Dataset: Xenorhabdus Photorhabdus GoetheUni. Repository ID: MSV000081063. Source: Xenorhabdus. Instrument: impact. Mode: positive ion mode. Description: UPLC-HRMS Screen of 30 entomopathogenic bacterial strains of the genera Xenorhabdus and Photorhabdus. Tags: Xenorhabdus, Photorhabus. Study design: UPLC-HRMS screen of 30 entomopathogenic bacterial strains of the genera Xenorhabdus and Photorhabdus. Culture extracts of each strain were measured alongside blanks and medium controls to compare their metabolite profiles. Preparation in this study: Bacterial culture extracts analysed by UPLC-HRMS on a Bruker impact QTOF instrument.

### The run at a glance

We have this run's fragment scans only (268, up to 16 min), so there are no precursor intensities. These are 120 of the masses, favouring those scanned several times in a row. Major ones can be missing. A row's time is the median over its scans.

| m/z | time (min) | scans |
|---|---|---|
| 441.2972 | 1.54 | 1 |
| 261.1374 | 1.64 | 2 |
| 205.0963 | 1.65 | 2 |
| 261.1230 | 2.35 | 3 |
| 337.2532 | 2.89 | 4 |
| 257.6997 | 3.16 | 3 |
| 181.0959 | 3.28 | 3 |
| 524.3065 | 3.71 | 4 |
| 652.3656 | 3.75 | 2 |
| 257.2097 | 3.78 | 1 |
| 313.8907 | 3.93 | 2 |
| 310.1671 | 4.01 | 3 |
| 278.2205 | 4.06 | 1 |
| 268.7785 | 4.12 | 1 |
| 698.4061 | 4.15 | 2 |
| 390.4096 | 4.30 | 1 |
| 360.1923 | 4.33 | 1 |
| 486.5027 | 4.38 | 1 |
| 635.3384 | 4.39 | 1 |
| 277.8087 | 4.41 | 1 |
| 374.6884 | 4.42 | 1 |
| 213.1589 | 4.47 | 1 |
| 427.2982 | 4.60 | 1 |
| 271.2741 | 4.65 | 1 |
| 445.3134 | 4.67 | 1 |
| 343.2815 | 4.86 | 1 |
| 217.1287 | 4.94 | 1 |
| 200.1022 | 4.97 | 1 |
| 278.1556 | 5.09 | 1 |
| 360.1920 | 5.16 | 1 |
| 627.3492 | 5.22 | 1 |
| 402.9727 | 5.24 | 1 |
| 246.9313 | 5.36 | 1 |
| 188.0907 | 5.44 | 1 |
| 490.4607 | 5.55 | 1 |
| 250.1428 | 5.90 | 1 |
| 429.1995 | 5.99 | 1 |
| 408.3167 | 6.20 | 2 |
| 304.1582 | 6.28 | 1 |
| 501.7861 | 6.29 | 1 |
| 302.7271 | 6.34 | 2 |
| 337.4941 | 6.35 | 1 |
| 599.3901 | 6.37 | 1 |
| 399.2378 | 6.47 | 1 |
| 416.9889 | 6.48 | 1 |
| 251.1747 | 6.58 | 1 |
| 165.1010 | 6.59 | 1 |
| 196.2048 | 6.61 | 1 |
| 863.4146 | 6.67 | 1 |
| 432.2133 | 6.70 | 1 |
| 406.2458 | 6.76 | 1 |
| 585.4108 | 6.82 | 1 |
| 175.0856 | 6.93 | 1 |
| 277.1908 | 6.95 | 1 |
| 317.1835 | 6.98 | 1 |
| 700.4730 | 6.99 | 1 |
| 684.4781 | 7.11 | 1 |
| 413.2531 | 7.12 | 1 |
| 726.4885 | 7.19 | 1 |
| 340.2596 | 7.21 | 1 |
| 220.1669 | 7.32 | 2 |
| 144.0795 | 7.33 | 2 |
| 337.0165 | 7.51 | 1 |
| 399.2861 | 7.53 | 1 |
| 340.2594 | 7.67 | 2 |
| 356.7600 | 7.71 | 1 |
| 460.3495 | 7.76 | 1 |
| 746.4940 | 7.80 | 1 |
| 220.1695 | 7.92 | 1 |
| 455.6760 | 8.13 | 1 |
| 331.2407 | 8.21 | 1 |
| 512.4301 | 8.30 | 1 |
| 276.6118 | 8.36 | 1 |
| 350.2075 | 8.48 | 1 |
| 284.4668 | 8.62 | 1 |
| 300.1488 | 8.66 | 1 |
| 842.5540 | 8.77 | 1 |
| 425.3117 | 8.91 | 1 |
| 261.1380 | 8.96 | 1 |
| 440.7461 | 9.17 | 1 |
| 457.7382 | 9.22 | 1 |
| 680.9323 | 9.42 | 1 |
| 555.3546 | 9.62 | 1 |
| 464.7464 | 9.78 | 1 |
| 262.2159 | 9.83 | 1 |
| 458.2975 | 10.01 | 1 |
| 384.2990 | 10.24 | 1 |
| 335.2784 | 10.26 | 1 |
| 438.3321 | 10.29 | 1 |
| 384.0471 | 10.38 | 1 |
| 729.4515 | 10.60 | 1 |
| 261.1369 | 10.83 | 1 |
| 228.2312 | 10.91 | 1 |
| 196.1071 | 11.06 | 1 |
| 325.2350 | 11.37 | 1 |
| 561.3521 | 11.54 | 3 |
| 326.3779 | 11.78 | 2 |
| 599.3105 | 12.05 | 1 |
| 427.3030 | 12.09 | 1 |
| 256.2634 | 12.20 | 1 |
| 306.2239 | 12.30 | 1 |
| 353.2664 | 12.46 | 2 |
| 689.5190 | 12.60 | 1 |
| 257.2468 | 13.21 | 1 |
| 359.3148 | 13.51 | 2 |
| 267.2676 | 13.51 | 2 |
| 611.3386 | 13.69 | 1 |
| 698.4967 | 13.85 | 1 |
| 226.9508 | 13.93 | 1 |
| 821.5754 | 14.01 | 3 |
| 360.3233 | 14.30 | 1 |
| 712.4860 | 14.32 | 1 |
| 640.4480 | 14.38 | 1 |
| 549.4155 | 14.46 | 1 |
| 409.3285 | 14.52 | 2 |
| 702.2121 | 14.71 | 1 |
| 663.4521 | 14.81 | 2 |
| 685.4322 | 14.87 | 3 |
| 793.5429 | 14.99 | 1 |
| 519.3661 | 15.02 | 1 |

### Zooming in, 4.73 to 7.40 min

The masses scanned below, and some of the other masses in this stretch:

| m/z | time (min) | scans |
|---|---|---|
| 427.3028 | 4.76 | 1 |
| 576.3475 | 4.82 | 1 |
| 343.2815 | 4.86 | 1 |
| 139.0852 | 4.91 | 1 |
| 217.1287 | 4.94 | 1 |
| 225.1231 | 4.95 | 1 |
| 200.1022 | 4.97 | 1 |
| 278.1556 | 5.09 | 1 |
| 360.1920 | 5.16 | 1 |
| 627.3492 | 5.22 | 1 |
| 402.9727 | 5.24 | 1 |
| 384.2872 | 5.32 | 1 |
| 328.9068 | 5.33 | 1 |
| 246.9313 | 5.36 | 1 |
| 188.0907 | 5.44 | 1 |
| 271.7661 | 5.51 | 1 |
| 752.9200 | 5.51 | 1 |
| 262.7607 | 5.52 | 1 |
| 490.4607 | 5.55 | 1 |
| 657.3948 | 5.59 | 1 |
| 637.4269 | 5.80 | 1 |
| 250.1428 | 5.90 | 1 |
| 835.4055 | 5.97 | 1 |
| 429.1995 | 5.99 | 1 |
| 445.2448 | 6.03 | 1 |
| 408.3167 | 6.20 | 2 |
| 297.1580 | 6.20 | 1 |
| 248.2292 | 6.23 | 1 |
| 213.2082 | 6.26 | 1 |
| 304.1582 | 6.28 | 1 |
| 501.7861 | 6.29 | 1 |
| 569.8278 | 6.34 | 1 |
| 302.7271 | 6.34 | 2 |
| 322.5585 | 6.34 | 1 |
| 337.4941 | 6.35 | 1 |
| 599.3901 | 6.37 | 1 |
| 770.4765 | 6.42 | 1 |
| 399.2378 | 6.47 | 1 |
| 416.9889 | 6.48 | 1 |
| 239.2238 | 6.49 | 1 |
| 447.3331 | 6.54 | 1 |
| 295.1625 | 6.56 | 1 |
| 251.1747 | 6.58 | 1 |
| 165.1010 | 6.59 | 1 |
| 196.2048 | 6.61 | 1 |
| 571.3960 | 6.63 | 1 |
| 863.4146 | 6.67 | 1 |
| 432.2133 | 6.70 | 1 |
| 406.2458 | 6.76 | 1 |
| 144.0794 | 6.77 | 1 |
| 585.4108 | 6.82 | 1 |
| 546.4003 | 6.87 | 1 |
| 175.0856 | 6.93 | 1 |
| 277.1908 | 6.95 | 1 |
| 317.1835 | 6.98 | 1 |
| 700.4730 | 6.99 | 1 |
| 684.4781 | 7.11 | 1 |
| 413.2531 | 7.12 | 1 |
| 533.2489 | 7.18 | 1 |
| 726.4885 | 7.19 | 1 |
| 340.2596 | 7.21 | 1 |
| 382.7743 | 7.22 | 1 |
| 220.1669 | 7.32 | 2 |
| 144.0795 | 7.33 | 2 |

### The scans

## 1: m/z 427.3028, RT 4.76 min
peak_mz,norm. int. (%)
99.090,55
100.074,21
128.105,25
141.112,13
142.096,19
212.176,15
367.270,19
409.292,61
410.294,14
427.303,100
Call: Fragment formulas: 409.292 C20H37N6O3+, 128.105 C7H14NO+, 100.074 C5H10NO+, 99.090 C5H11N2+. [M+H]+ of C20H38N6O4; probably leupeptin, CC(=O)NC(CC(C)C)C(=O)NC(CC(C)C)C(=O)NC(C=O)CCCNC(=N)N or a near isomer. Confidence 0.78. Likely class: Carboxylic acids and derivatives.
Possible structures for C20H38N6O4 [M+H]+ (probability): leupeptin, CC(=O)NC(CC(C)C)C(=O)NC(CC(C)C)C(=O)NC(C=O)CCCNC(=N)N, p=24% | Acetyl-leucyl-isoleucyl-argininal, CCC(C)C(NC(=O)C(CC(C)C)NC(C)=O)C(=O)NC(C=O)CCCNC(=N)N, p=3% | other, p=73%

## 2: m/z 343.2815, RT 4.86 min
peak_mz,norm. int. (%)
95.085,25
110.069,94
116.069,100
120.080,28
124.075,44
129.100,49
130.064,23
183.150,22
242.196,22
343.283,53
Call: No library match. No confident formula. By mass alone: 116.069 C5H10NO2+.

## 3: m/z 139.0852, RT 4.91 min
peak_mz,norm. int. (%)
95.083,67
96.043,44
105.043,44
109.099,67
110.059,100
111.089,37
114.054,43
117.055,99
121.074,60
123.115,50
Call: Tentative composition C7H11N2O+. Much of the strong signal is not assigned to this ion.

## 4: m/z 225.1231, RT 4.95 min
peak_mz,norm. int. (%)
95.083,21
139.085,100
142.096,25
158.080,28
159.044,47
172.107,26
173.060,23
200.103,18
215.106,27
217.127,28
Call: Tentative composition C11H17N2O3+. A better scan would help confirm this. Confidence 0.61.
Possible structures for C11H13NO3 [M+NH4]+ (probability): N-acetylphenylalanine, CC(=O)NC(Cc1ccccc1)C(=O)O, p=10% | other, p=90%

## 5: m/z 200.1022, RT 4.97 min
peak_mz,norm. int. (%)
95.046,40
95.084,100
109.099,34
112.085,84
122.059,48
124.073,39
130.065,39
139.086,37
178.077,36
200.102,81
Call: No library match. Ranked ion formulas (unconfirmed): C8H14N3O3+ 0.70. The first would be C8H13N3O3 as [M+H]+. If C8H14N3O3+: peaks explained: 139.086 C7H11N2O+, 122.059 C7H8NO+, 112.085 C5H10N3+, 95.084 C7H11+.

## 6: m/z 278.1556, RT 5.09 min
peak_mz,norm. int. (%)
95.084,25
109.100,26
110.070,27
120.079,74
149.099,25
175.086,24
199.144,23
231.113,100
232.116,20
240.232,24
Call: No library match. No confident formula.

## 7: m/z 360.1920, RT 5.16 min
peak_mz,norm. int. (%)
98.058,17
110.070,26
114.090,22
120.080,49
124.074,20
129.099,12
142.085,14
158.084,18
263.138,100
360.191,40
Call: Tentative composition C19H26N3O4+. A better scan would help confirm this. Confidence 0.72.
Possible structures for C19H25N3O4 [M+H]+ (probability): Pro-Pro-Phe, O=C(O)C(Cc1ccccc1)NC(=O)C1CCCN1C(=O)C1CCCN1, p=25% | Pro-Phe-Pro, O=C(NC(Cc1ccccc1)C(=O)N1CCCC1C(=O)O)C1CCCN1, p=6% | Phe-Pro-Pro, NC(Cc1ccccc1)C(=O)N1CCCC1C(=O)N1CCCC1C(=O)O, p=4% | other, p=65%

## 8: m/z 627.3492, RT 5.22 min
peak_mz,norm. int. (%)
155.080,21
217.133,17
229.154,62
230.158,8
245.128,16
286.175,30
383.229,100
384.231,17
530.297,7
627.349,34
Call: Fragment formulas: 530.297 C27H40N5O6+, 217.133 C13H17N2O+, 155.080 C7H11N2O2+. [M+H]+ of C32H46N6O7; probably Isoleucine, L-prolyl-phenylalanyl-prolylglycyl-prolyl-, CCC(C)C(NC(=O)C1CCCN1C(=O)CNC(=O)C1CCCN1C(=O)C(Cc1ccccc1)NC(=O)C1CCCN1)C(=O)O or a near isomer. Confidence 0.71.

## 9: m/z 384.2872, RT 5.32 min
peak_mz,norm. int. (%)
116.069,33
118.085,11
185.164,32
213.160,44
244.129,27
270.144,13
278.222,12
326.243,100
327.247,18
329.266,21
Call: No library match. No confident formula. By mass alone: 118.085 C5H12NO2+, 116.069 C5H10NO2+.

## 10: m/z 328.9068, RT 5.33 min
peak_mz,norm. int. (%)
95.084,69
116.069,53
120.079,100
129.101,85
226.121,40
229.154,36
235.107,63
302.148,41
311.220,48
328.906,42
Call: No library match. No confident formula. By mass alone: 116.069 C5H10NO2+.

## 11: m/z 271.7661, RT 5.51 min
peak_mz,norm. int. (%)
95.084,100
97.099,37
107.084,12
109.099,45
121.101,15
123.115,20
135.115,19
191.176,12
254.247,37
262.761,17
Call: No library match. No confident formula.

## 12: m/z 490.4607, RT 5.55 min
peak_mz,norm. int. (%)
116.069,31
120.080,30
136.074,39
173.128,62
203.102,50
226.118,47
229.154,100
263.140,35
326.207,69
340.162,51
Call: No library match. No confident formula. By mass alone: 116.069 C5H10NO2+.

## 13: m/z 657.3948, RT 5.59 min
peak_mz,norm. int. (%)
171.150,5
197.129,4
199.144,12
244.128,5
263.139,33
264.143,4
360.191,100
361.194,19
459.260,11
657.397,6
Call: Fragment formulas: 459.260 C24H35N4O5+, 199.144 C10H19N2O2+. [M+H]+ of C34H52N6O7; probably CC(C)C(N)C(=O)NC(C(=O)NC(C(=O)N1CCCC1C(=O)N1CCCC1C(=O)NC(Cc1ccccc1)C(=O)O)C(C)C)C(C)C or a near isomer. Confidence 0.72.

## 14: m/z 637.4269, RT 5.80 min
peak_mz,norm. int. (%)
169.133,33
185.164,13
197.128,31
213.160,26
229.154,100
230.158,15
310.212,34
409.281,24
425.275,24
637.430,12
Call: Fragments: 425.275 C21H37N4O5+, 409.281 C21H37N4O4+, 197.128 C10H17N2O2+, 169.133 C9H17N2O+. C32H57N6O7+; most likely C32H56N6O7 as [M+H]+. No structure assigned. Confidence 0.84.

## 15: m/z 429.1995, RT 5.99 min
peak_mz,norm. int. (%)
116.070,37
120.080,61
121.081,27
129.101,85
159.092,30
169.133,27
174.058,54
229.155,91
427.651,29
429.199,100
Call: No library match. No confident formula. By mass alone: 116.070 C5H10NO2+.

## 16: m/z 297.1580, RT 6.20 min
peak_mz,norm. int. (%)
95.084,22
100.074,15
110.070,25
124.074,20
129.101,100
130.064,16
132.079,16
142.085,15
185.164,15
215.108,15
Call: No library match. No confident formula.

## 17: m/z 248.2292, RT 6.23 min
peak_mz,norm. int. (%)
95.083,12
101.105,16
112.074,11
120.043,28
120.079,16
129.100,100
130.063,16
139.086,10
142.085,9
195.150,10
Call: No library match. No confident formula. By mass alone: 101.105 C5H13N2+.

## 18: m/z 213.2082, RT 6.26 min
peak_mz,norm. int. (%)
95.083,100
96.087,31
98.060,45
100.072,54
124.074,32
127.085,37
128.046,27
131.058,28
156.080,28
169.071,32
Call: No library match. No confident formula.

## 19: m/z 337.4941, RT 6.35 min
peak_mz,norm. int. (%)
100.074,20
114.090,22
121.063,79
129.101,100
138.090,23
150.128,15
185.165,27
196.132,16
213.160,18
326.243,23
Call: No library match. No confident formula.

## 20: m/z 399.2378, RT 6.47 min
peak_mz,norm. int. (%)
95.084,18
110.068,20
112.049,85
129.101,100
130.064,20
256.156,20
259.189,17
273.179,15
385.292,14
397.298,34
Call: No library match. No confident formula.

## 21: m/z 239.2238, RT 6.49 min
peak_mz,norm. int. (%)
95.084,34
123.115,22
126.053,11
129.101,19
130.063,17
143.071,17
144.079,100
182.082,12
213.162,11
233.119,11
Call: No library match. No confident formula.

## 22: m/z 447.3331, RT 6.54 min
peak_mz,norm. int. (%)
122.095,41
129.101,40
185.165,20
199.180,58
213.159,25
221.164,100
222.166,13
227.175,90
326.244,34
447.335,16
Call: Tentative composition C25H43N4O3+. A better scan would help confirm this. Confidence 0.71.
Possible structures for C25H42N4O3 [M+H]+ (probability): CNC(C(=O)NC(C(=O)N(C)C(C(=O)NCCc1ccccc1)C(C)C)C(C)C)C(C)C, p=28% | CC(C)C(N)C(=O)N(C)C(C(=O)N(C)C(C(=O)NCCc1ccccc1)C(C)C)C(C)C (in silico), p=3% | other, p=69%

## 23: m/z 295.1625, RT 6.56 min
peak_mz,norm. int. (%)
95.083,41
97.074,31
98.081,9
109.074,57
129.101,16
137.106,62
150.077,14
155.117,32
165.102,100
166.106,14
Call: C13H24N2NaO4+; most likely C13H24N2O4 as [M+Na]+. No structure assigned. Confidence 0.82. Likely class: Carboxylic acids and derivatives. A better scan would help confirm this.
Possible structures for C13H24N2O4 [M+Na]+ (probability): CC(C)CCCCCC(=O)NC(CC(N)=O)C(=O)O (in silico), p=9% | Asn-C9:0, CCCCCCCCC(=O)NC(CC(N)=O)C(=O)O (in silico), p=4% | other, p=87%

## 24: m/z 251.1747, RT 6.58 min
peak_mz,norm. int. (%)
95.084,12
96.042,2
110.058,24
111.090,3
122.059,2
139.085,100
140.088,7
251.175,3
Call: Fragment formulas: 139.085 C7H11N2O+, 110.058 C6H8NO+, 95.084 C7H11+. Tentative composition C14H23N2O2+. Confidence 0.58.
Possible structures for C14H22N2O2 [M+H]+ (probability): Pyrrolizixenamide D, CC(C)CCCC(=O)NC1=CC(=O)C2CCCN12, p=24% | Pyrrolizixenamide B, CCCCCCC(=O)NC1=CC(=O)C2CCCN12, p=15% | CCC(C)CCC(=O)NC1=CC(=O)C2CCCN12 (in silico), p=3% | other, p=58%

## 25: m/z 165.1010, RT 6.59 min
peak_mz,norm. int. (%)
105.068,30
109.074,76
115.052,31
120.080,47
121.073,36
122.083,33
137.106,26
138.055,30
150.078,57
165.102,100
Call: Peaks explained: 120.080 C8H10N+, 109.074 C6H9N2+. Tentative composition C9H13N2O+. Confidence 0.59.

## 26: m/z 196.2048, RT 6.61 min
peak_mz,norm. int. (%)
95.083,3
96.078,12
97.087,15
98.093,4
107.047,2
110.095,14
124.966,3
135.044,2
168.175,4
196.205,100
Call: Fragments: 168.175 C11H22N+, 110.095 C7H12N+, 96.078 C6H10N+. Tentative composition C13H26N+. Confidence 0.66.
Possible structures for C13H25N [M+H]+ (probability): CCCCCCCCC1=NCCCC1 (in silico), p=11% | 5-nonyl-3,4-dihydro-2H-pyrrole, CCCCCCCCCC1=NCCC1, p=9% | other, p=80%

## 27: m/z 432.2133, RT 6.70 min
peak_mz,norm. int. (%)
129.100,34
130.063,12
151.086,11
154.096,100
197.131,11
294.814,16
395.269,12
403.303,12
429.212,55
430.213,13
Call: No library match. No confident formula.

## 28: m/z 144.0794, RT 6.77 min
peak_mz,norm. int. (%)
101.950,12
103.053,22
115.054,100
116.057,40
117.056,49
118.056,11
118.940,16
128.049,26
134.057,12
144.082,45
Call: Composition C10H10N+; not identified further. A better scan would help confirm this. Confidence 0.90.

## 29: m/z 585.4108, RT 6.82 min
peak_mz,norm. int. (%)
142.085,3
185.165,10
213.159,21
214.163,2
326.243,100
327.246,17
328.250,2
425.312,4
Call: Tentatively CNC(C(=O)NC(C(=O)N(C)C(C(=O)NC(C(=O)NCCc1c[nH]c2ccccc12)C(C)C)C(C)C)C(C)C)C(C)C or a related isomer (C32H52N6O4, [M+H]+). Confidence 0.57. Likely class: Carboxylic acids and derivatives.

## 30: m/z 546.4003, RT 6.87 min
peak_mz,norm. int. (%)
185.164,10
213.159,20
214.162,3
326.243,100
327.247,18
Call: Fragment formulas: 213.159 C11H21N2O2+, 185.164 C10H21N2O+. Tentatively CNC(C(=O)NC(C(=O)N(C)C(C(=O)NC(C(=O)NCCc1ccccc1)C(C)C)C(C)C)C(C)C)C(C)C or a related isomer (C30H51N5O4, [M+H]+). Confidence 0.53. Likely class: Carboxylic acids and derivatives.

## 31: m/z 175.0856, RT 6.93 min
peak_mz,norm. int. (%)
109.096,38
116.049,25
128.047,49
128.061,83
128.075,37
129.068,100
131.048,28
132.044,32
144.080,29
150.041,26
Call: Assigned product ions: 132.044 C8H6NO+, 131.048 C9H7O+, 128.047 C9H6N+. C10H11N2O+; most likely C10H10N2O as [M+H]+. No structure assigned. Much of the strong signal is not assigned to this ion.

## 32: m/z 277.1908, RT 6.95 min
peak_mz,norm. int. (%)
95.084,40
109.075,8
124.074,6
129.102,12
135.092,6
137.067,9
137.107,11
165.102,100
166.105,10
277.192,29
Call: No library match. Ranked ion formulas (unconfirmed): C14H30O3P+ 0.28; C16H25N2O2+ 0.25. By mass alone: 137.107 C8H13N2+.

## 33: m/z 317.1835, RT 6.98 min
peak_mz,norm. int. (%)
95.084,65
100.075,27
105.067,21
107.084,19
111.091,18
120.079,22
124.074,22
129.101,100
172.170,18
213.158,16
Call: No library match. Ranked ion formulas (unconfirmed): C18H25N2O3+ 0.65. The first would be C18H24N2O3 as [M+H]+. If C18H25N2O3+: assigned product ions: 129.101 C6H13N2O+, 124.074 C7H10NO+, 120.079 C8H10N+, 105.067 C8H9+, 100.075 C5H10NO+, 95.084 C7H11+.

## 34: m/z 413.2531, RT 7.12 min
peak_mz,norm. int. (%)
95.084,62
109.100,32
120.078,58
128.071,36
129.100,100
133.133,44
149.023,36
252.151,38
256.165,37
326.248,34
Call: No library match. No confident formula. By mass alone: 133.133 C6H17N2O+.

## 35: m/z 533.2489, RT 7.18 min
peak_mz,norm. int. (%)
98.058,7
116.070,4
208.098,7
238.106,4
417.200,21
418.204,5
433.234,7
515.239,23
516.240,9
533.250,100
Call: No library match. Ranked ion formulas (unconfirmed): C24H41N2O9S+ 0.19; C27H37N2O9+ 0.10. Losses from the precursor: H2O to 515.239. By mass alone: 116.070 C5H10NO2+.

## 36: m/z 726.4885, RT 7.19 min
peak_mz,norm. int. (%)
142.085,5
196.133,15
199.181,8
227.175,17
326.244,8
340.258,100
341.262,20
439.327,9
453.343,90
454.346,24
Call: Tentative composition C39H64N7O6+. A better scan would help confirm this. Confidence 0.66.
Possible structures for C39H63N7O6 [M+H]+ (probability): CNC(C(=O)NC(C(=O)N(C)C(C(=O)N(C)C(C(=O)N(C)C(C(=O)NCC(=O)c1c[nH]c2ccccc12)C(C)C)C(C)C)C(C)C)C(C)C)C(C)C (in silico), p=10% | other, p=90%

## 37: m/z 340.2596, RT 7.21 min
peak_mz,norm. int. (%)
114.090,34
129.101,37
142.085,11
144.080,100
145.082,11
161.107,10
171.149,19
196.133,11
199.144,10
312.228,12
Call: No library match. Ranked ion formulas (unconfirmed): C18H34N3O3+ 0.17. Losses from the precursor: C2H4 to 312.228. By mass alone: 171.149 C9H19N2O+.

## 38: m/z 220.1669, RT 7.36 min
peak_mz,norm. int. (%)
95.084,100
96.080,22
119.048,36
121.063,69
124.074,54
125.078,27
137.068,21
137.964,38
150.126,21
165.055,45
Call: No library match. Ranked ion formulas (unconfirmed): C14H22NO+ 0.17. By mass alone: 96.080 C6H10N+.

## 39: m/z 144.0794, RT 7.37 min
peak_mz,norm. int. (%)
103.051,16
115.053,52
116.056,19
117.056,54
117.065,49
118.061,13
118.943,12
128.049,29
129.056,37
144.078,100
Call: Composition C10H10N+; not identified further. A better scan would help confirm this. Confidence 0.90.

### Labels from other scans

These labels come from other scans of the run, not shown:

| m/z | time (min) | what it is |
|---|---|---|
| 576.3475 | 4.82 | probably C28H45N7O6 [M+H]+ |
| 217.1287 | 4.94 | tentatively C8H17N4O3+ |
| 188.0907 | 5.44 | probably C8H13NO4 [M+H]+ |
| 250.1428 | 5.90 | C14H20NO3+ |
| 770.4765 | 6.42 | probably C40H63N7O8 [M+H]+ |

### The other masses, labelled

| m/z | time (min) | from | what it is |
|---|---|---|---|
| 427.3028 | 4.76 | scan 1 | likely leupeptin or an isomer, C20H38N6O4 [M+H]+ |
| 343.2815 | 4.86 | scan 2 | no label |
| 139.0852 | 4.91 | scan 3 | tentatively C7H11N2O+ (the spectrum may be mixed) |
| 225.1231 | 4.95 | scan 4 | tentatively C11H17N2O3+ |
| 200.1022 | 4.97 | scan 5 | no label |
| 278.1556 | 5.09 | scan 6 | no label |
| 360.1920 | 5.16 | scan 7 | tentatively C19H26N3O4+ |
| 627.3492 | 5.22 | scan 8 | likely Isoleucine, L-prolyl-phenylalanyl-prolylglycyl-prolyl- or an isomer, C32H46N6O7 [M+H]+ |
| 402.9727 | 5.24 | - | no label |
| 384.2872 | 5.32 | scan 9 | no label |
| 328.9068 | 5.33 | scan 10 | no label |
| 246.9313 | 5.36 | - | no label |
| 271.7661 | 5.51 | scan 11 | no label |
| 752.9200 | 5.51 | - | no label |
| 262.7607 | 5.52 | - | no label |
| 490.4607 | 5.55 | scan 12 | no label |
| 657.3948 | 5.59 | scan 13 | likely CC(C)C(N)C(=O)NC(C(=O)NC(C(=O)N1CCCC1C(=O)N1CCCC1C(=O)NC(Cc1ccccc1)C(=O)O)C(C)C)C(C)C or an isomer, C34H52N6O7 [M+H]+ |
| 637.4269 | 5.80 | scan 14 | probably C32H56N6O7 [M+H]+ |
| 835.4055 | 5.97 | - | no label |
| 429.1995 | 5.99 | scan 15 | no label |
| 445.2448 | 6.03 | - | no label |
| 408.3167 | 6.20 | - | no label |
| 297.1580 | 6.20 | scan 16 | no label |
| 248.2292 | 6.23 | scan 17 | no label |
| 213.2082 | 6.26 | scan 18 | no label |
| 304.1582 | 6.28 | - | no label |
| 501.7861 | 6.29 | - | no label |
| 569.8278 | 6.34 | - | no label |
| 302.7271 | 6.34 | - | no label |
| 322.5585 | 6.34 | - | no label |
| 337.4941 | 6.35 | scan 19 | no label |
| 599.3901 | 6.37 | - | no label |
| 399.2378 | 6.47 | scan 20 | no label |
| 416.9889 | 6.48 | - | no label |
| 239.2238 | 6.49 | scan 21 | no label |
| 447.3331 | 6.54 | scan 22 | tentatively C25H43N4O3+ |
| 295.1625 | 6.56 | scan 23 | probably C13H24N2O4 [M+Na]+ |
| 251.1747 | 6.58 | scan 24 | tentatively C14H23N2O2+ |
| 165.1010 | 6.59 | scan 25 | tentatively C9H13N2O+ |
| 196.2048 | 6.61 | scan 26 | tentatively C13H26N+ |
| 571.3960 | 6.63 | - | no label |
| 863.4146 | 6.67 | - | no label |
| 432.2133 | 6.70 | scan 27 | no label |
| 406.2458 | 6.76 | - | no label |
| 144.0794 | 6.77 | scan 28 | probably C10H10N+ |
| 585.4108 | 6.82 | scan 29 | tentatively CNC(C(=O)NC(C(=O)N(C)C(C(=O)NC(C(=O)NCCc1c[nH]c2ccccc12)C(C)C)C(C)C)C(C)C)C(C)C or an isomer, C32H52N6O4 [M+H]+ |
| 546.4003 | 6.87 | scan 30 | tentatively CNC(C(=O)NC(C(=O)N(C)C(C(=O)NC(C(=O)NCCc1ccccc1)C(C)C)C(C)C)C(C)C)C(C)C or an isomer, C30H51N5O4 [M+H]+ |
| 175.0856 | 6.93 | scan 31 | probably C10H10N2O [M+H]+ (the spectrum may be mixed) |
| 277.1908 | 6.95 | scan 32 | no label |
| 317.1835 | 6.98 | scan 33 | no label |
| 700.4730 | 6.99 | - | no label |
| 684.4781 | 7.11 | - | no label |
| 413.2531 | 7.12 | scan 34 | no label |
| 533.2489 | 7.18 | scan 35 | no label |
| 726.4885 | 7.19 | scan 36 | tentatively C39H64N7O6+ |
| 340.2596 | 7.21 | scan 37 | no label |
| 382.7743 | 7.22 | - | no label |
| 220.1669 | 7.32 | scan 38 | no label |
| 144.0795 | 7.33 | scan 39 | probably C10H10N+ |